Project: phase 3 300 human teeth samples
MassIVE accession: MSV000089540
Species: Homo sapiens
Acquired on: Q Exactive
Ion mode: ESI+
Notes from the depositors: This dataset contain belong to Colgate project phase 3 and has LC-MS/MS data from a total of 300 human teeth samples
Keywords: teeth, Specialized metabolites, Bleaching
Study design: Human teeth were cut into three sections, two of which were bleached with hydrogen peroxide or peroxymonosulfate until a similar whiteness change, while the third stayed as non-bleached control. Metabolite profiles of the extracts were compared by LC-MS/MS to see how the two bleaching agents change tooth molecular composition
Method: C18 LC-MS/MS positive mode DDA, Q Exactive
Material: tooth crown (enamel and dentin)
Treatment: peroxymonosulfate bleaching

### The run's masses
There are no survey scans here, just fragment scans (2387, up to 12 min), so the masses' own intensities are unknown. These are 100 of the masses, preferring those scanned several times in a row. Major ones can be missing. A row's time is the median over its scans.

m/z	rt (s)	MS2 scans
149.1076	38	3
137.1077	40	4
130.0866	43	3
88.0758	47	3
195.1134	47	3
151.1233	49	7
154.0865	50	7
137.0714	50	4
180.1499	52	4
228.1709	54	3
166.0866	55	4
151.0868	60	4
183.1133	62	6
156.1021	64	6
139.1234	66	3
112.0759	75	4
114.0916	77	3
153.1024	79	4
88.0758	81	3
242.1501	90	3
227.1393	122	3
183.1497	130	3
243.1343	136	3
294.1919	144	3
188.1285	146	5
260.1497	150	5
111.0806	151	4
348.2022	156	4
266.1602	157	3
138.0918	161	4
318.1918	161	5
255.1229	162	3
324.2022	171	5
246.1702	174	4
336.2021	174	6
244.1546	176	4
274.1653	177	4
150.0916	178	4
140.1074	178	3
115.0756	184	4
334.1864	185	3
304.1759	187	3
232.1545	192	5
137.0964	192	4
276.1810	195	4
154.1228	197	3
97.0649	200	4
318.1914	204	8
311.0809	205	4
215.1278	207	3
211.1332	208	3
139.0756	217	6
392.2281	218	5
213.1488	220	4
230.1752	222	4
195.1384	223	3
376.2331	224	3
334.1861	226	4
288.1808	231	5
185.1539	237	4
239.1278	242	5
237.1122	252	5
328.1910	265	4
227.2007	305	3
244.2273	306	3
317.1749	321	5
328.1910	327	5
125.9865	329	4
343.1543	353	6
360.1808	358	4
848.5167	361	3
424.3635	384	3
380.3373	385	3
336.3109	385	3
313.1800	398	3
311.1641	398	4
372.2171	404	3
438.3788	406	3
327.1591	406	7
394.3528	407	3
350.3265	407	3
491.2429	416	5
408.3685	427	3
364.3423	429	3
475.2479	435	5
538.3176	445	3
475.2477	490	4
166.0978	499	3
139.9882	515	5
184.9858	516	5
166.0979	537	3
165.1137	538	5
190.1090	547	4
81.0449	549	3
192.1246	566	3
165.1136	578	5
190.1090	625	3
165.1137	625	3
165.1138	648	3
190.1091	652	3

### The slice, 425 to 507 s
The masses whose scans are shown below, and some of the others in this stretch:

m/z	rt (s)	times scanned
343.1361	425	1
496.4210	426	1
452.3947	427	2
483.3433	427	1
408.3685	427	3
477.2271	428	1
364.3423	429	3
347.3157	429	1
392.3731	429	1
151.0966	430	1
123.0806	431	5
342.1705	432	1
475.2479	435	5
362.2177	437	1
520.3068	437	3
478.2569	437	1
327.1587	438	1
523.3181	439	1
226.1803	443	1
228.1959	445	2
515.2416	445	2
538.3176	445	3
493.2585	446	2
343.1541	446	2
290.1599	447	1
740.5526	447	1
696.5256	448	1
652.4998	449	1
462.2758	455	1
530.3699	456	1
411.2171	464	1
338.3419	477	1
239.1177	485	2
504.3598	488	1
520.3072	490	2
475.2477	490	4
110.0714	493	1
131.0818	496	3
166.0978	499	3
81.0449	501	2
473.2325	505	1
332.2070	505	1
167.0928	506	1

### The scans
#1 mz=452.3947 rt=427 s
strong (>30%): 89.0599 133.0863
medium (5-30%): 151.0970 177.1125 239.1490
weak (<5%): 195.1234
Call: Likely CCCCCCCCCCCCCCOCCOCCOCCOCCOCCO or a close isomer (C24H50O6, [M+NH4]+). Likely class: Organooxygen compounds.
Fragment ions: 151.0970: C6H15O4+; 195.1234: C8H19O5+; 239.1490: C10H23O6+

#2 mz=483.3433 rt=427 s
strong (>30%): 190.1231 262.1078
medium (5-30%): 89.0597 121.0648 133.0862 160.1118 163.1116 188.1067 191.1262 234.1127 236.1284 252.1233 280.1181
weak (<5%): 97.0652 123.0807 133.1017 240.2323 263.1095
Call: Ion formula probably C26H47N2O6+. Another ion of the same compound would help confirm this.
Fragment ions: 121.0648: C8H9O+; 133.1017: C10H13+; 160.1118: C11H14N+; 163.1116: C11H15O+; 188.1067: C12H14NO+; 190.1231: C12H16NO+; 234.1127: C13H16NO3+; 236.1284: C13H18NO3+; 252.1233: C13H18NO4+; 262.1078: C14H16NO4+

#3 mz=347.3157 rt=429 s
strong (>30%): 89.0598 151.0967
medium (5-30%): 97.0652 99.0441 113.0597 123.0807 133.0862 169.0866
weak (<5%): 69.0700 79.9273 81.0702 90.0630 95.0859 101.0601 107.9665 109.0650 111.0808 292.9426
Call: Tentatively 2-[2-(2-tetradecoxyethoxy)ethoxy]ethanol, CCCCCCCCCCCCCCOCCOCCOCCO or a related isomer (C20H42O4, [M+H]+). Likely class: Organooxygen compounds.
Fragment ions: 95.0859: C7H11+; 97.0652: C6H9O+; 99.0441: C5H7O2+; 113.0597: C6H9O2+; 151.0967: C6H15O4+

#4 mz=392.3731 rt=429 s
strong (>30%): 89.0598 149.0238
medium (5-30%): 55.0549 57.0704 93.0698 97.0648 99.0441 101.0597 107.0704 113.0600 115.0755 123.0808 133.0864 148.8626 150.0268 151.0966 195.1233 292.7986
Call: Tentatively 2-[2-(2-hexadecoxyethoxy)ethoxy]ethanol, CCCCCCCCCCCCCCCCOCCOCCOCCO or a related isomer (C22H46O4, [M+NH4]+). A better scan would help confirm this.
Fragment ions: 55.0549: C4H7+; 57.0704: C4H9+; 93.0698: C7H9+; 97.0648: C6H9O+; 99.0441: C5H7O2+; 101.0597: C5H9O2+; 107.0704: C4H11O3+; 113.0600: C6H9O2+; 115.0755: C6H11O2+; 151.0966: C6H15O4+

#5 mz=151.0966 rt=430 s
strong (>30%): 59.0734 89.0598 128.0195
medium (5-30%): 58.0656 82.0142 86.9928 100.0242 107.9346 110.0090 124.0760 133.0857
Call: Likely Triethylene glycol, OCCOCCOCCO (C6H14O4, [M+H]+). Much of the strong signal is not assigned to this ion.

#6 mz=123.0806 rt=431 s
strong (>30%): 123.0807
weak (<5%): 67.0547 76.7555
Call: Composition C8H11O+; not identified further. A better scan would help confirm this.
Fragment ions: 67.0547: C5H7+
Structure candidates for C8H10O [M+H]+, most likely first: octa-1,7-dien-5-yn-3-ol, C=CC#CCC(O)C=C: 0.05; 2-cyclopent-2-en-1-ylprop-2-enal, C=C(C=O)C1C=CCC1: 0.05; something else: 0.90

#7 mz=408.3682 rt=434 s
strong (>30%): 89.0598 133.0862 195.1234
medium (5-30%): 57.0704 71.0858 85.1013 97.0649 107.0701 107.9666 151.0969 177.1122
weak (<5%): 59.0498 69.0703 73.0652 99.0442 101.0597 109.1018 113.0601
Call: Tentatively 2-[2-[2-(2-tetradecoxyethoxy)ethoxy]ethoxy]ethanol, CCCCCCCCCCCCCCOCCOCCOCCOCCO or a related isomer (C22H46O5, [M+NH4]+). Likely class: Organooxygen compounds.
Fragment ions: 57.0704: C4H9+; 69.0703: C5H9+; 71.0858: C5H11+; 73.0652: C4H9O+; 85.1013: C6H13+; 97.0649: C6H9O+; 99.0442: C5H7O2+; 101.0597: C5H9O2+; 107.0701: C4H11O3+; 113.0601: C6H9O2+; 151.0969: C6H15O4+; 195.1234: C8H19O5+

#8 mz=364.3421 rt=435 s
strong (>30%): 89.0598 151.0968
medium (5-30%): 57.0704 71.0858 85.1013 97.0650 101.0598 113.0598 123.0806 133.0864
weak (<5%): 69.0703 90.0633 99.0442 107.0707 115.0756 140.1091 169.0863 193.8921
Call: Elutes with scan 3, and the two masses fit one molecule, C20H42O4, as [M+H]+ there and [M+NH4]+ here. Tentatively 2-[2-(2-tetradecoxyethoxy)ethoxy]ethanol, CCCCCCCCCCCCCCOCCOCCOCCO or a related isomer (C20H42O4, [M+NH4]+). Likely class: Organooxygen compounds.
Fragment ions: 57.0704: C4H9+; 71.0858: C5H11+; 85.1013: C6H13+; 97.0650: C6H9O+; 99.0442: C5H7O2+; 101.0598: C5H9O2+; 107.0707: C4H11O3+; 113.0598: C6H9O2+; 115.0756: C6H11O2+; 151.0968: C6H15O4+

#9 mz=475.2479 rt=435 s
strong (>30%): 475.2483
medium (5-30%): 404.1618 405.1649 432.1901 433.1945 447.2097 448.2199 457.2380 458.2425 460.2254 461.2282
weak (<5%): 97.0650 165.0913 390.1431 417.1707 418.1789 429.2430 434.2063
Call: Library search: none. No formula scored well. Neutral losses: H2O to 457.2380, CH2O2 to 429.2430. By mass alone: 97.0650 C6H9O+.

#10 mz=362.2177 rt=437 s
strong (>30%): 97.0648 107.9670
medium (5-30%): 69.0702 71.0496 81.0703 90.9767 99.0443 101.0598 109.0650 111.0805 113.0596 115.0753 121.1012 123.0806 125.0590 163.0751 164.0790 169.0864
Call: Ion formula probably C17H32NO7+.
Fragment ions: 69.0702: C5H9+; 71.0496: C4H7O+; 81.0703: C6H9+; 97.0648: C6H9O+; 99.0443: C5H7O2+; 101.0598: C5H9O2+; 109.0650: C7H9O+; 111.0805: C7H11O+; 113.0596: C6H9O2+; 115.0753: C6H11O2+; 121.1012: C9H13+; 125.0590: C7H9O2+; 163.0751: C10H11O2+; 169.0864: C9H13O3+

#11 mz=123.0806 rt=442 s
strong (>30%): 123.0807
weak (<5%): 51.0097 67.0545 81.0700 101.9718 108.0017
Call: C8H11O+; most likely C8H10O as [M+H]+. No structure assigned.

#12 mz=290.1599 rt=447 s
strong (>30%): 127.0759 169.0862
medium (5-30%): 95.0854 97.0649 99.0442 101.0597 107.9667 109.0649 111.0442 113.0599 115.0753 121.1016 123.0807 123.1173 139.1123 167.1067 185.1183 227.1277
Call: C13H24NO6+; most likely C13H20O6 as [M+NH4]+. No structure assigned.
Fragment ions: 95.0854: C7H11+; 97.0649: C6H9O+; 99.0442: C5H7O2+; 101.0597: C5H9O2+; 109.0649: C7H9O+; 111.0442: C6H7O2+; 113.0599: C6H9O2+; 115.0753: C6H11O2+; 121.1016: C9H13+; 123.1173: C9H15+; 127.0759: C7H11O2+; 139.1123: C9H15O+; 167.1067: C10H15O2+; 169.0862: C9H13O3+; 185.1183: C10H17O3+; 227.1277: C12H19O4+
Structure candidates for C13H20O6 [M+NH4]+, most likely first: 6,8-dioxotridecanedioic acid, O=C(O)CCCCC(=O)CC(=O)CCCCC(=O)O: 0.05; CCC1CC(=O)OC(C)CC(=O)OC(C)CC(=O)O1: 0.03; CC(C)(CC(=O)CC(=O)CC(C)(C)C(=O)O)C(=O)O (in silico): 0.03; something else: 0.89

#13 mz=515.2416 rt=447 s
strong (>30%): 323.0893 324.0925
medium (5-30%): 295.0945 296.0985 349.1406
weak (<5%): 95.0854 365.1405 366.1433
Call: Ion formula probably C30H36NaO6+. Another ion of the same compound would help confirm this.
Fragment ions: 295.0945: C16H16NaO4+; 323.0893: C17H16NaO5+; 349.1406: C20H22NaO4+

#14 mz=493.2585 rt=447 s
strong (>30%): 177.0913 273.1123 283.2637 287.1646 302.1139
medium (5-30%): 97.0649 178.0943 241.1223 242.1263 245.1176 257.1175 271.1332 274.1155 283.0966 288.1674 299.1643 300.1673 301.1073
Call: Ion formula probably C30H37O6+. A better scan would help confirm this.
Fragment ions: 97.0649: C6H9O+; 177.0913: C11H13O2+; 241.1223: C16H17O2+; 245.1176: C15H17O3+; 257.1175: C16H17O3+; 271.1332: C17H19O3+; 273.1123: C16H17O4+; 283.0966: C17H15O4+; 287.1646: C18H23O3+; 299.1643: C19H23O3+; 301.1073: C17H17O5+

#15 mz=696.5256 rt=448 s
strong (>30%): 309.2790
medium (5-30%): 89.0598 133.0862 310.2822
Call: Tentatively CCCCCCCCC=CCCCCCCCC(=O)OCCOCCOCCOCCOCCOCCOCCOCCOCCO or a related isomer (C36H70O11, [M+NH4]+). Likely class: Fatty Acyls.
Fragment ions: 89.0598: C4H9O2+; 133.0862: C6H13O3+; 309.2790: C20H37O2+

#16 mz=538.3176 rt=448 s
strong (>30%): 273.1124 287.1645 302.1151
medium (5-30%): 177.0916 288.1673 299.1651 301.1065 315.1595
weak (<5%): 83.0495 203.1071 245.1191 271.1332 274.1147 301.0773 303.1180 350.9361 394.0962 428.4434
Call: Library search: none. Candidate ion formulas, none certain: C32H44NO6+ 0.69. If C32H44NO6+: assigned product ions: 315.1595 C19H23O4+, 301.1065 C17H17O5+, 299.1651 C19H23O3+, 287.1645 C18H23O3+, 273.1124 C16H17O4+, 177.0916 C11H13O2+.

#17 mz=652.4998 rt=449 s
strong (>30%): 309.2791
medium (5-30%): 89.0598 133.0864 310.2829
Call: Tentatively CCCCCCCCC=CCCCCCCCC(=O)OCCOCCOCCOCCOCCOCCOCCOCCO or a related isomer (C34H66O10, [M+NH4]+). Likely class: Fatty Acyls.
Fragment ions: 309.2791: C20H37O2+

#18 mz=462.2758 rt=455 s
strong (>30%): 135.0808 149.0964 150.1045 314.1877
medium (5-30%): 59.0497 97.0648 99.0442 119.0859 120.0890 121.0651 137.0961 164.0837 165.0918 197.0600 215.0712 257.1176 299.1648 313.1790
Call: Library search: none. Candidate ion formulas, none certain: C28H36N3O3+ 0.57. If right, neutral C28H35N3O3, [M+H]+. If C28H36N3O3+: fragment formulas: 314.1877 C18H24N3O2+, 299.1648 C19H23O3+, 257.1176 C16H17O3+, 215.0712 C13H11O3+, 197.0600 C13H9O2+, 165.0918 C10H13O2+, 149.0964 C10H13O+, 137.0961 C9H13O+, 135.0808 C9H11O+, 121.0651 C8H9O+, 119.0859 C9H11+, 99.0442 C5H7O2+, 97.0648 C6H9O+, 59.0497 C3H7O+.

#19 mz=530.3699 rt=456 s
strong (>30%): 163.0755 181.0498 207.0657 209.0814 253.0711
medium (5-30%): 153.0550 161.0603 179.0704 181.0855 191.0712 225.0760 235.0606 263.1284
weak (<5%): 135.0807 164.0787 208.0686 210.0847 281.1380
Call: C28H52NO8+; most likely C28H48O8 as [M+NH4]+. No structure assigned.
Fragment ions: 135.0807: C9H11O+; 153.0550: C8H9O3+; 161.0603: C10H9O2+; 163.0755: C10H11O2+; 179.0704: C10H11O3+; 181.0498: C9H9O4+; 181.0855: C10H13O3+; 191.0712: C11H11O3+; 207.0657: C11H11O4+; 209.0814: C11H13O4+; 225.0760: C11H13O5+; 235.0606: C12H11O5+; 253.0711: C12H13O6+; 263.1284: C15H19O4+; 281.1380: C15H21O5+

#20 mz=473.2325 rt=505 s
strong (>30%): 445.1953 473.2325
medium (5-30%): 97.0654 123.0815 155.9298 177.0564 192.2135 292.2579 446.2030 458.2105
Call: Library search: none. No formula scored well. By mass alone: 97.0654 C6H9O+.

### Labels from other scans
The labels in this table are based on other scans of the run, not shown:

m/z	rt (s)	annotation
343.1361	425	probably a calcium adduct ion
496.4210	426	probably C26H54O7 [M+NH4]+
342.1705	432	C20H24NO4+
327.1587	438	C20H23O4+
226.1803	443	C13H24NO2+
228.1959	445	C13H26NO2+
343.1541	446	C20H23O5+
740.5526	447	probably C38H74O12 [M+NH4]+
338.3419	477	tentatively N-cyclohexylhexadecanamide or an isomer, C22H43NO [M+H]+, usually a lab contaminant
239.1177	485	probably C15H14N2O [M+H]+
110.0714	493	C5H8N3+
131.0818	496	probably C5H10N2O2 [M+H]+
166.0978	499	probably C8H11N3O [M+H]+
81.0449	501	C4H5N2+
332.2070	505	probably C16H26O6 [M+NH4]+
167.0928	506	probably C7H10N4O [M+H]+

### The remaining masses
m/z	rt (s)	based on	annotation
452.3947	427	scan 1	likely CCCCCCCCCCCCCCOCCOCCOCCOCCOCCO or an isomer, C24H50O6 [M+NH4]+, usually a lab contaminant
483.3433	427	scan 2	tentatively C26H47N2O6+
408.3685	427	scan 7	tentatively 2-[2-[2-(2-tetradecoxyethoxy)ethoxy]ethoxy]ethanol or an isomer, C22H46O5 [M+NH4]+, usually a lab contaminant
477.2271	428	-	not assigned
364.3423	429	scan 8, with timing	probably [M+NH4]+ of the molecule that gives 347.3157 (tentatively 2-[2-(2-tetradecoxyethoxy)ethoxy]ethanol or an isomer), usually a lab contaminant
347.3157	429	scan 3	tentatively 2-[2-(2-tetradecoxyethoxy)ethoxy]ethanol or an isomer, C20H42O4 [M+H]+, usually a lab contaminant
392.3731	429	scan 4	tentatively 2-[2-(2-hexadecoxyethoxy)ethoxy]ethanol or an isomer, C22H46O4 [M+NH4]+, usually a lab contaminant
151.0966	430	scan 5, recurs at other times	likely Triethylene glycol, C6H14O4 [M+H]+ (the spectrum may be mixed), usually a lab contaminant (perhaps background, or a peak's tail)
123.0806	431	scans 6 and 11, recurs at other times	probably C8H10O [M+H]+ (perhaps background, or a peak's tail)
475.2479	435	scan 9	not assigned
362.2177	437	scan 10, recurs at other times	tentatively C17H32NO7+ (perhaps background, or a peak's tail)
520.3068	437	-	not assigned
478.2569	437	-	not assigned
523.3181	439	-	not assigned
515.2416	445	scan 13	tentatively C30H36NaO6+
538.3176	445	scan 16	not assigned
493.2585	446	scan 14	tentatively C30H37O6+
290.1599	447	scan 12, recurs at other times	probably C13H20O6 [M+NH4]+ (perhaps background, or a peak's tail)
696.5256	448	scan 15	tentatively CCCCCCCCC=CCCCCCCCC(=O)OCCOCCOCCOCCOCCOCCOCCOCCOCCO or an isomer, C36H70O11 [M+NH4]+, usually a lab contaminant
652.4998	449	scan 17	tentatively CCCCCCCCC=CCCCCCCCC(=O)OCCOCCOCCOCCOCCOCCOCCOCCO or an isomer, C34H66O10 [M+NH4]+, usually a lab contaminant
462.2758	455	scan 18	not assigned
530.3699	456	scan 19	probably C28H48O8 [M+NH4]+
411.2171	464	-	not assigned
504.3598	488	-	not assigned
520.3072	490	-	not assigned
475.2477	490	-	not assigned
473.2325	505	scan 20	not assigned

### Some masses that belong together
- At 429 s, 2 masses probably come from one molecule, tentatively 2-[2-(2-tetradecoxyethoxy)ethoxy]ethanol or an isomer (C20H42O4), usually a lab contaminant: 347.3157 [M+H]+ and 364.3423 [M+NH4]+.